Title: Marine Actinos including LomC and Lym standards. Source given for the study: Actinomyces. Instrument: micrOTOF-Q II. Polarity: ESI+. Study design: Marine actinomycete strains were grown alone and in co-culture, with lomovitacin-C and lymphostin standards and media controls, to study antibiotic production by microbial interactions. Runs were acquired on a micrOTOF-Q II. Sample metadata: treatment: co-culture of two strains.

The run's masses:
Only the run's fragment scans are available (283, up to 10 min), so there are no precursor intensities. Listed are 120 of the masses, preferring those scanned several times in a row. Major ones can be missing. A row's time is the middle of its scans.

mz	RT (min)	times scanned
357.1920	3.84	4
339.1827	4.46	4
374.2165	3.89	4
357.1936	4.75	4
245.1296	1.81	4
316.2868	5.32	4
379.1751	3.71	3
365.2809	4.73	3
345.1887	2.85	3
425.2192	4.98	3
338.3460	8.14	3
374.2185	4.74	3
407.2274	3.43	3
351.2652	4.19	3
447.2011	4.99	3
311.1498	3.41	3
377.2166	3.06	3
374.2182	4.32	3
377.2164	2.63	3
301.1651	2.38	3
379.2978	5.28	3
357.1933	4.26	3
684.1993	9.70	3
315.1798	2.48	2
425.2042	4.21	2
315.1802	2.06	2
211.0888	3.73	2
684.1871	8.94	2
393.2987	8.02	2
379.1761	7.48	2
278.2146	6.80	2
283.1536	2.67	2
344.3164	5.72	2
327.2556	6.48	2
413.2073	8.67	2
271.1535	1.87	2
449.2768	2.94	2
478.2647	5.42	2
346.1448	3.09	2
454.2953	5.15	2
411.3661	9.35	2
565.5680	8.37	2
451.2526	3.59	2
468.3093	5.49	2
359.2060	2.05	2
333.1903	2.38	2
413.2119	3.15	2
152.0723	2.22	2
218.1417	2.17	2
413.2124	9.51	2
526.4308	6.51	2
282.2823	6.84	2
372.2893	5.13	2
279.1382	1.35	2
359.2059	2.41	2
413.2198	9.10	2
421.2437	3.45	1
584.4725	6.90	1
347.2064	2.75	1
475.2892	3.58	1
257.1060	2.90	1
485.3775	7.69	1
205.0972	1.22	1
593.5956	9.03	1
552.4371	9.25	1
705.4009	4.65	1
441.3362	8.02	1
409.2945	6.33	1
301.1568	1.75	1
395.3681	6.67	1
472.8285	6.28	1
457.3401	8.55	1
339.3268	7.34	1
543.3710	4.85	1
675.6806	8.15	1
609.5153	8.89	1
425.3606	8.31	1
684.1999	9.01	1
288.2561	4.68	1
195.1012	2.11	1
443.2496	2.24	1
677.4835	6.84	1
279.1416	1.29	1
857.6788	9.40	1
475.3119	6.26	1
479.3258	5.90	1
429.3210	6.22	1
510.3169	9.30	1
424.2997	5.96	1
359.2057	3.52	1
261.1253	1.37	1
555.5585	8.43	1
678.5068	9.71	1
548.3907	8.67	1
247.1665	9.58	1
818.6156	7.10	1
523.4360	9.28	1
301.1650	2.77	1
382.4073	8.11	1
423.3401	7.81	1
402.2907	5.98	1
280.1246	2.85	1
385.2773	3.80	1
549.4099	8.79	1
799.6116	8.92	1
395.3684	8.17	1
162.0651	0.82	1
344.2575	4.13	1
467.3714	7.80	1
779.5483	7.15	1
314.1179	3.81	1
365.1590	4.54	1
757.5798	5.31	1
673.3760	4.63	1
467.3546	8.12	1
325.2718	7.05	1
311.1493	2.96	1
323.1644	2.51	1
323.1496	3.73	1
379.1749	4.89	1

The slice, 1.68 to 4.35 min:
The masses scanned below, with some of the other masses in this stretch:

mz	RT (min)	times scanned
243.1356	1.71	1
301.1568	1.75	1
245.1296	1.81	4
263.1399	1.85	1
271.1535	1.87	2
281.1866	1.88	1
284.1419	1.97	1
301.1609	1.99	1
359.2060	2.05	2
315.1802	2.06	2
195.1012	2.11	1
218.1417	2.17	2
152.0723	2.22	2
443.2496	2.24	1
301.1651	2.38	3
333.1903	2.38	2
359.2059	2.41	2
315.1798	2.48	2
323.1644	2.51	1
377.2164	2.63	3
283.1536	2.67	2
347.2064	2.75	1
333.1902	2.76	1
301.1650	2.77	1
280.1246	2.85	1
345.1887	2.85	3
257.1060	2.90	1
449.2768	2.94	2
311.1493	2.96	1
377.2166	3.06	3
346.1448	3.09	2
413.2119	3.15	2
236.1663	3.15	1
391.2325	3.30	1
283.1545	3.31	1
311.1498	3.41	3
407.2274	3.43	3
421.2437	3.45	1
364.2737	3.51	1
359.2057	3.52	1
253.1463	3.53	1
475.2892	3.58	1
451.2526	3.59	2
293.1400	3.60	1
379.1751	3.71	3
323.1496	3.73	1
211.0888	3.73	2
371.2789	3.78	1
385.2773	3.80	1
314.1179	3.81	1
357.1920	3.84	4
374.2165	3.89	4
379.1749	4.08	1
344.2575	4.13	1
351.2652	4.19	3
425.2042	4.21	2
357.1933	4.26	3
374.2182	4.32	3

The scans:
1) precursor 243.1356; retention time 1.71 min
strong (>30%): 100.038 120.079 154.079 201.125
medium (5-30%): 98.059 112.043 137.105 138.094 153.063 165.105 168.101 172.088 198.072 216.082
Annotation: Likely UNII-73HDP58ZFK, CC(=O)N(O)CCCCCN1C(=O)CCC1=O or a close isomer (C11H18N2O4, [M+H]+).
Peak formulas, by exact mass:
98.059 C5H8NO+
100.038 C4H6NO2+
168.101 C9H14NO2+ (loss of C2H5NO2)
201.125 C9H17N2O3+ (loss of C2H2O)
Chance of each structure for C11H18N2O4 [M+H]+:
45% UNII-73HDP58ZFK, CC(=O)N(O)CCCCCN1C(=O)CCC1=O
55% not listed

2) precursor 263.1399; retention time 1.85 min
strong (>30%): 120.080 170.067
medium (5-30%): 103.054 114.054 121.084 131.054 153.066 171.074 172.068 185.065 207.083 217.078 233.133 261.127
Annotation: C14H19N2O3+; most likely C14H18N2O3 as [M+H]+. No structure assigned.
Peak formulas, by exact mass:
103.054 C8H7+
114.054 C5H8NO2+
120.080 C8H10N+
153.066 C7H9N2O2+

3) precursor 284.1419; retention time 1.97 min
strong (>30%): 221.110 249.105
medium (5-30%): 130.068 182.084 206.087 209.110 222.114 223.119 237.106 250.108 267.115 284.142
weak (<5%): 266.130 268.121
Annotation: C16H18N3O2+; most likely C16H17N3O2 as [M+H]+. No structure assigned.
Peak formulas, by exact mass:
221.110 C15H13N2+ (loss of CH5NO2)
249.105 C16H13N2O+ (loss of H2O + NH3)
267.115 C16H15N2O2+ (loss of NH3)
284.142 C16H18N3O2+ (precursor)

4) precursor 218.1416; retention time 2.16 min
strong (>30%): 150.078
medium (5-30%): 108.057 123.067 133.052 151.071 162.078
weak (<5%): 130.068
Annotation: C11H16N5+; most likely C11H15N5 as [M+H]+. No structure assigned. A better scan would help confirm this.
Peak formulas, by exact mass:
108.057 C5H6N3+
123.067 C5H7N4+ (loss of C6H9N)
133.052 C6H5N4+ (loss of C5H11N)
150.078 C6H8N5+ (loss of C5H8)
162.078 C7H8N5+ (loss of C4H8)
Chance of each structure for C11H15N5 [M+H]+:
24% CC(C)=CCNc1ncnc2c1cnn2C
20% 9-methyl-N-(3-methylbut-2-enyl)purin-6-amine, CC(C)=CCNc1ncnc2c1ncn2C
4% 7-methyl-N-(3-methylbut-2-enyl)purin-6-amine, CC(C)=CCNc1ncnc2ncn(C)c12
52% not listed

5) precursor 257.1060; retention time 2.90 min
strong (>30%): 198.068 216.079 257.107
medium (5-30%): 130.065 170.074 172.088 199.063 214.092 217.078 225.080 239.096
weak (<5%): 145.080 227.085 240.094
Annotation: Ion formula probably C13H13N4O2+.
Peak formulas, by exact mass:
130.065 C9H8N+
172.088 C10H10N3+ (loss of C3H3NO2)
199.063 C10H7N4O+ (loss of C3H6O)
216.079 C11H10N3O2+ (loss of C2H3N)
225.080 C12H9N4O+ (loss of CH4O)
257.107 C13H13N4O2+ (precursor)

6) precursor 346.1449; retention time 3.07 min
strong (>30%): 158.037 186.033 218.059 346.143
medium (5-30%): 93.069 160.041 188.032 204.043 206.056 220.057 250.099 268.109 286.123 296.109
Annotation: Tentative formulas, best first: C14H24N3O5S+, score 0.09. Mass differences fit C2H4O2 to 286.123.

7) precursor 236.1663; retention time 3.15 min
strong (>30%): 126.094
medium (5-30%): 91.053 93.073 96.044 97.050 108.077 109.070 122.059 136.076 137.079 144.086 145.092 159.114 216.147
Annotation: Ion formula probably C14H22NO2+. Much of the strong signal is not assigned to this ion.

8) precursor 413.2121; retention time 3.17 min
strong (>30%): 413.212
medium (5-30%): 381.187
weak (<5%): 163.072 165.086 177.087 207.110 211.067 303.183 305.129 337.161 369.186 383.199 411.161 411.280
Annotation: Tentative formulas, best first: C20H33N2O5S+, score 0.08. Mass differences fit CH2O to 383.199, CH4O to 381.187.

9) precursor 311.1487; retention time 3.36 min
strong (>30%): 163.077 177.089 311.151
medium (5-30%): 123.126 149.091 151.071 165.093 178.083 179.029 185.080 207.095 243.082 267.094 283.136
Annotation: Mass differences fit C5H8 to 243.082.

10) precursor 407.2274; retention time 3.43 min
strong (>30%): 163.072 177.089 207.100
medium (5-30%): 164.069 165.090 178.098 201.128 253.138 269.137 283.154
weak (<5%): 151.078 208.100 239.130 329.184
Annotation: C15H31N6O7+; most likely C15H30N6O7 as [M+H]+. No structure assigned.
Peak formulas, by exact mass:
178.098 C9H12N3O+
253.138 C9H21N2O6+
329.184 C14H25N4O5+ (loss of CH6N2O2)
Chance of each structure for C15H30N6O7 [M+H]+:
49% COCOCN(COC)c1nc(N(CO)COC)nc(N(COC)COC)n1
51% not listed

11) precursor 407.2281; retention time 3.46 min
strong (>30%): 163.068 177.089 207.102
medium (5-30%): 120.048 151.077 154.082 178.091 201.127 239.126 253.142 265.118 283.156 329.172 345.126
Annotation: C15H31N6O7+; most likely C15H30N6O7 as [M+H]+. No structure assigned. A better scan would help confirm this.
Peak formulas, by exact mass:
151.077 C9H11O2+
154.082 C3H12N3O4+
265.118 C13H17N2O4+
Chance of each structure for C15H30N6O7 [M+H]+:
31% COCOCN(COC)c1nc(N(CO)COC)nc(N(COC)COC)n1
69% not listed

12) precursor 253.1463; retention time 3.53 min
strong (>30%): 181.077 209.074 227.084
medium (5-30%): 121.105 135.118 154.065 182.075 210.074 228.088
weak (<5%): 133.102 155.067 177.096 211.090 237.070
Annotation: Ion formula probably C14H21O4+. A better scan would help confirm this. Much of the strong signal is not assigned to this ion.

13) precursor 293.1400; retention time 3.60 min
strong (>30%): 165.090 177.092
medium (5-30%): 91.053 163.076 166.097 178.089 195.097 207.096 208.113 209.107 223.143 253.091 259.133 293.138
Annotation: Ion formula probably C16H21O5+.
Peak formulas, by exact mass:
91.053 C7H7+
163.076 C10H11O2+
165.090 C10H13O2+
177.092 C11H13O2+
293.138 C16H21O5+ (precursor)
Chance of each structure for C16H20O5 [M+H]+:
8% CCC(=O)Oc1c(C)c(C)c2c(c1C)CC(CC(=O)O)O2
3% CC(=O)Oc1c(C)c(C)c2c(c1C)CCC(C)(C(=O)O)O2
89% not listed

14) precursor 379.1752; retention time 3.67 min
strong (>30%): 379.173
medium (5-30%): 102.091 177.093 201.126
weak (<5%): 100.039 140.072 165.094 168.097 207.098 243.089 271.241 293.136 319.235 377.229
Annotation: Fragments with one fitting formula: 140.072 C7H10NO2+.

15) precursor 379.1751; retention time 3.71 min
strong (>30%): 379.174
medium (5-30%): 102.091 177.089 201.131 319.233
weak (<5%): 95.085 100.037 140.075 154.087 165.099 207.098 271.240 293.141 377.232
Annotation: Unknown.

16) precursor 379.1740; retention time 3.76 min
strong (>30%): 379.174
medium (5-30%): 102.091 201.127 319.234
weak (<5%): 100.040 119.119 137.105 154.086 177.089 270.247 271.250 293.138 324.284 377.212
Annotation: Fragments with one fitting formula: 119.119 C5H15N2O+, 100.040 C4H6NO2+.

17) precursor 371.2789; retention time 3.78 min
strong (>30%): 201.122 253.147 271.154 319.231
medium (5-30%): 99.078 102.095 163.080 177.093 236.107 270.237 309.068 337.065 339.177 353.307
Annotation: Unknown.

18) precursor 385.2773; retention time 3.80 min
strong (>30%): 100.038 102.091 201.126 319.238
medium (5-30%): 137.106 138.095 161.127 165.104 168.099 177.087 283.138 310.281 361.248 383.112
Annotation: No annotation.

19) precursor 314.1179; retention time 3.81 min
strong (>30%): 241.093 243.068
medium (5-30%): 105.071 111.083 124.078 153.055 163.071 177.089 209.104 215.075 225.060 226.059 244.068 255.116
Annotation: [M+H]+ of C15H20ClNO4; a weak lead is Marizomib, CC12OC(=O)C1(C(O)C1C=CCCC1)NC(=O)C2CCCl or something close to it. A better scan would help confirm this.
Peak formulas, by exact mass:
105.071 C8H9+
153.055 C8H9O3+
177.089 C11H13O2+
255.116 C14H20ClO2+ (loss of CHNO2)
Chance of each structure for C15H20ClNO4 [M+H]+:
19% Marizomib, CC12OC(=O)C1(C(O)C1C=CCCC1)NC(=O)C2CCCl
10% O=C1NC2(C(O)C3C=CCCC3)CC(OC2=O)C1CCCl
5% CC12OC(=O)C13C(O)C1CCCCC1N3C(=O)C2CCCl
4% CC1(O)C(CCCl)C(=O)NC12C(=O)OC2C1C=CCCC1
62% not listed

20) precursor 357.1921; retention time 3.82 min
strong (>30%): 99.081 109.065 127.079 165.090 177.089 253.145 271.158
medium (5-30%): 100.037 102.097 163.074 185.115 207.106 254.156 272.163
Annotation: Not annotated.

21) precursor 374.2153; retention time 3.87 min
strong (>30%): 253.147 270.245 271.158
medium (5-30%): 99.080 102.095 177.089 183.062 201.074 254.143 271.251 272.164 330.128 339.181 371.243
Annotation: Ion formula probably C18H32NO7+.
Peak formulas, by exact mass:
99.080 C6H11O+
177.089 C11H13O2+
201.074 C9H13O5+
339.181 C18H27O6+ (loss of H2O + NH3)

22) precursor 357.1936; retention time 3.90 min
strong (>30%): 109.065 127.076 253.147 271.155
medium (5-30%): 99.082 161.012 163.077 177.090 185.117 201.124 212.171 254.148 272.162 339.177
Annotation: Tentative formulas, best first: C19H25N4O3+, score 0.28.

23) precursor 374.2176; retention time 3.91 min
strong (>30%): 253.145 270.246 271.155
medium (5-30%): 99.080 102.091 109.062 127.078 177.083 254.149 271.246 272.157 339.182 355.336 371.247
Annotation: Ion formula probably C18H32NO7+.
Peak formulas, by exact mass:
99.080 C6H11O+
253.145 C14H21O4+
271.155 C14H23O5+
339.182 C18H27O6+ (loss of H2O + NH3)

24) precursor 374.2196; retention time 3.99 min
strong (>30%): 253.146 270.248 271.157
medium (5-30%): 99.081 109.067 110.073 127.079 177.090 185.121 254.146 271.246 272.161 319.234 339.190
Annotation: Ion formula probably C18H32NO7+.
Peak formulas, by exact mass:
99.081 C6H11O+
109.067 C7H9O+
177.090 C11H13O2+

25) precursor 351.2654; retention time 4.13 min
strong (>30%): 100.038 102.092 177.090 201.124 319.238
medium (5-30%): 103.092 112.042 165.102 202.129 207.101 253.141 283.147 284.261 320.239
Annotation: Reads as metal adduct ion.

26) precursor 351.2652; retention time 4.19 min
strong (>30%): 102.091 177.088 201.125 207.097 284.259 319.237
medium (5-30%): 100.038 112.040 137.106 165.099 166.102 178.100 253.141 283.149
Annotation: Reads as metal adduct ion.

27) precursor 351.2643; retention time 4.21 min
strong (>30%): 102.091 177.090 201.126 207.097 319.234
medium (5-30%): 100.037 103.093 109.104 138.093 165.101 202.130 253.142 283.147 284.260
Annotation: Reads as metal adduct ion.

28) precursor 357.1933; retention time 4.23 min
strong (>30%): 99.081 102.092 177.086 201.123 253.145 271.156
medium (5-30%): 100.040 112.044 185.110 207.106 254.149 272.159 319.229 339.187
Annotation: Ion formula probably C14H30KN4O4+.
Peak formulas, by exact mass:
99.081 C6H11O+
100.040 C4H6NO2+
102.092 C5H12NO+
177.086 C6H13N2O4+
201.123 C9H17N2O3+
253.145 C10H22KN4O+
271.156 C10H24KN4O2+ (loss of C4H6O2)
Chance of each structure for C14H30N4O4 [M+K]+:
18% NCCCCCN(O)C(=O)CCC(=O)NCCCCCNO (in silico)
82% not listed

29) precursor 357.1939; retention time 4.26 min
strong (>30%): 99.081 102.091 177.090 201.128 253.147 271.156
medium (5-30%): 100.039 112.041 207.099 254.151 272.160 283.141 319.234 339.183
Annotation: Ion formula probably C14H30KN4O4+.
Peak formulas, by exact mass:
99.081 C6H11O+
100.039 C4H6NO2+
102.091 C5H12NO+
177.090 C11H13O2+
207.099 C8H16KN4+
271.156 C10H24KN4O2+ (loss of C4H6O2)
283.141 C12H24KN2O3+ (loss of C2H6N2O)
339.183 C14H28KN4O3+ (loss of H2O)
Chance of each structure for C14H30N4O4 [M+K]+:
18% NCCCCCN(O)C(=O)CCC(=O)NCCCCCNO (in silico)
82% not listed

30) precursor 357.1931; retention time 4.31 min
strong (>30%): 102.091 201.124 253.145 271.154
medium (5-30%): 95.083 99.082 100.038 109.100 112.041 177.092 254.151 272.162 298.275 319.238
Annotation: Ion formula probably C14H30KN4O4+.
Peak formulas, by exact mass:
99.082 C6H11O+
102.091 C5H12NO+
109.100 C8H13+
112.041 C5H6NO2+
177.092 C11H13O2+
201.124 C9H17N2O3+
253.145 C10H22KN4O+
271.154 C10H24KN4O2+ (loss of C4H6O2)
Chance of each structure for C14H30N4O4 [M+K]+:
18% NCCCCCN(O)C(=O)CCC(=O)NCCCCCNO (in silico)
82% not listed

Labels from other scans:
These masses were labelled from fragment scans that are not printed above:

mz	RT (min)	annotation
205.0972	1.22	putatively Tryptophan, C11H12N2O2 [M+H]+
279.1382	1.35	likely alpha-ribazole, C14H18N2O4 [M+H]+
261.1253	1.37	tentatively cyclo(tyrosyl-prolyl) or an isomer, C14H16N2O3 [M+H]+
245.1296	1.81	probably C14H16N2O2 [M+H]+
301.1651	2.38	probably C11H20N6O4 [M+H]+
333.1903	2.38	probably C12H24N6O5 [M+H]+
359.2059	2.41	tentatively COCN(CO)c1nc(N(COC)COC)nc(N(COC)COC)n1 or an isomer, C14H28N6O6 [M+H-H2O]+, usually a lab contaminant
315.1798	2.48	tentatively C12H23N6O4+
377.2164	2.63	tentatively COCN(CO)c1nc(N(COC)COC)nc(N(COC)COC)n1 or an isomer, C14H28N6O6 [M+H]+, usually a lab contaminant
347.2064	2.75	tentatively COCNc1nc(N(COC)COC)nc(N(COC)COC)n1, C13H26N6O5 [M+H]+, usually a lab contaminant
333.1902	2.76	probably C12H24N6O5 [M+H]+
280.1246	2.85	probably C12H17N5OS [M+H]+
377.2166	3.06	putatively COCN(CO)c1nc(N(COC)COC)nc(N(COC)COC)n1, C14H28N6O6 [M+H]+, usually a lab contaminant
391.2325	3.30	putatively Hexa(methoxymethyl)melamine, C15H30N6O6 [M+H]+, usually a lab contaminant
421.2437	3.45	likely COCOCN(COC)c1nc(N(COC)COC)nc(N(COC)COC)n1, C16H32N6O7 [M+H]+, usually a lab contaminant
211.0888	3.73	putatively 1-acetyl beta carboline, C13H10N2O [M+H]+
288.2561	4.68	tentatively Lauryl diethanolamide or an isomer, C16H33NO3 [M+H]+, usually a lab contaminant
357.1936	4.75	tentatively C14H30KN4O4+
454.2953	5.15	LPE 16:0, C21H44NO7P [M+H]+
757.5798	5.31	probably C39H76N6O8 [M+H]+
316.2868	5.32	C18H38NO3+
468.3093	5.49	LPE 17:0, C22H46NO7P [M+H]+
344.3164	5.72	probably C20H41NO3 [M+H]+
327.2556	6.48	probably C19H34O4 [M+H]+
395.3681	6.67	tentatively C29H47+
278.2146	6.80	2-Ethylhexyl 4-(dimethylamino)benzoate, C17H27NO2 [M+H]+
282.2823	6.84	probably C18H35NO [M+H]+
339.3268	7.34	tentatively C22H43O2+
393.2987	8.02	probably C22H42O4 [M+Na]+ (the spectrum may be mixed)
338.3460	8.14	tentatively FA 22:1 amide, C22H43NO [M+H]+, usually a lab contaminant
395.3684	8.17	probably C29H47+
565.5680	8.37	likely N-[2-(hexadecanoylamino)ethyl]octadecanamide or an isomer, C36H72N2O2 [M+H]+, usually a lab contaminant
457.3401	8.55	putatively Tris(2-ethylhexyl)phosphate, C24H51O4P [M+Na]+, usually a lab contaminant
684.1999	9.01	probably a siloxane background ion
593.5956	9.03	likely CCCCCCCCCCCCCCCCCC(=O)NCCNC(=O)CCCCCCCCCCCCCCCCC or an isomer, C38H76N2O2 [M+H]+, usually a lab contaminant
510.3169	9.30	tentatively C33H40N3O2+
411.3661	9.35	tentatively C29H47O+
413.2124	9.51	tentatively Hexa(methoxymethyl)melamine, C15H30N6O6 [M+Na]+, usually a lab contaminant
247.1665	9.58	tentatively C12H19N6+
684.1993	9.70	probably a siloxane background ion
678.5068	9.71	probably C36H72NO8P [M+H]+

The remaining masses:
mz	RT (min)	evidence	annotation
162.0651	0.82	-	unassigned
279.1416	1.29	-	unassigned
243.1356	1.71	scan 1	likely UNII-73HDP58ZFK or an isomer, C11H18N2O4 [M+H]+
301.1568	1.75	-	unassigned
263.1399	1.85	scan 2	probably C14H18N2O3 [M+H]+
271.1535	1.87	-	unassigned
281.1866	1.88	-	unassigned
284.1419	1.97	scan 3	probably C16H17N3O2 [M+H]+
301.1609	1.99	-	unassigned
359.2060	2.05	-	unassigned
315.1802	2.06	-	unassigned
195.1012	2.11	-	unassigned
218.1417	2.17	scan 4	probably C11H15N5 [M+H]+
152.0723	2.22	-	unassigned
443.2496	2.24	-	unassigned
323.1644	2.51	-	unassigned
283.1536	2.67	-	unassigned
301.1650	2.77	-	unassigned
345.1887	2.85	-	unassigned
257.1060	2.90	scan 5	tentatively C13H13N4O2+
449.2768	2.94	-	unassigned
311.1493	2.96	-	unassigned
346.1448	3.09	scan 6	unassigned
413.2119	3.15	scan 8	unassigned
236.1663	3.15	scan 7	tentatively C14H22NO2+ (the spectrum may be mixed)
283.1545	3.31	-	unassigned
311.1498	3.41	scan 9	unassigned
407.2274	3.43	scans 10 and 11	probably C15H30N6O7 [M+H]+
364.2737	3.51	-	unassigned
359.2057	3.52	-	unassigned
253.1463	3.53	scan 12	tentatively C14H21O4+ (the spectrum may be mixed)
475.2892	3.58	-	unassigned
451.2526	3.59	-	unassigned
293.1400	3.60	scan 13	tentatively C16H21O5+
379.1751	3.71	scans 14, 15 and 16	unassigned
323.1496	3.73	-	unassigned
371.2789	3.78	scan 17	unassigned
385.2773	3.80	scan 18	unassigned
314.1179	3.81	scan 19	tentatively Marizomib or an isomer, C15H20ClNO4 [M+H]+
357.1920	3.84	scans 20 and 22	unassigned
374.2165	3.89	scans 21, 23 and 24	tentatively C18H32NO7+
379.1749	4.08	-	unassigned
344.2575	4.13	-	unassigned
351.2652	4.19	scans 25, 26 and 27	probably a metal adduct ion
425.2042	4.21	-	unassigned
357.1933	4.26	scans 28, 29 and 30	tentatively C14H30KN4O4+
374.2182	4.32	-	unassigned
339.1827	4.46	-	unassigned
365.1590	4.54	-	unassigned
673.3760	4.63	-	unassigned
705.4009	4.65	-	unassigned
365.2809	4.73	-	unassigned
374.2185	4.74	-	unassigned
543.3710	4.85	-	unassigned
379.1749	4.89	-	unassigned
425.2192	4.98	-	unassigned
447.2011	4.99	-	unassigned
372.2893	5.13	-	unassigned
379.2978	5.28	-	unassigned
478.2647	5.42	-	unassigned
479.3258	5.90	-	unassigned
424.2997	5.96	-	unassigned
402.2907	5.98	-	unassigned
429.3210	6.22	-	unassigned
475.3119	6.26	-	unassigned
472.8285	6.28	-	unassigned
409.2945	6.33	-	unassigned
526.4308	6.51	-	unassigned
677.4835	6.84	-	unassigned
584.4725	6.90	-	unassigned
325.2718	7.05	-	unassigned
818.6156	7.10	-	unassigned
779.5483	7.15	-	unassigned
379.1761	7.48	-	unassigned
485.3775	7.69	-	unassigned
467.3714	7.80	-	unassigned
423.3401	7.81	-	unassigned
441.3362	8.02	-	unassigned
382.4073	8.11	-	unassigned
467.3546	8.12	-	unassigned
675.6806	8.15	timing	probably [2M+H]+ of the molecule that gives 338.3460 (tentatively FA 22:1 amide), usually a lab contaminant
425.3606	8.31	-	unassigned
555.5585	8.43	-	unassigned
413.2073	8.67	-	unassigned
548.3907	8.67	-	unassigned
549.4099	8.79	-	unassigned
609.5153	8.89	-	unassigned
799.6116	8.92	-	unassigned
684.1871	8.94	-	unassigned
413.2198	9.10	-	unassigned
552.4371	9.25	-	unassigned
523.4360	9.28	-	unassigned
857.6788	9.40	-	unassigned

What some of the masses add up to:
- At 8.14 min, 2 masses probably come from one molecule, tentatively FA 22:1 amide (C22H43NO), usually a lab contaminant: 338.3460 [M+H]+ and 675.6806 [2M+H]+.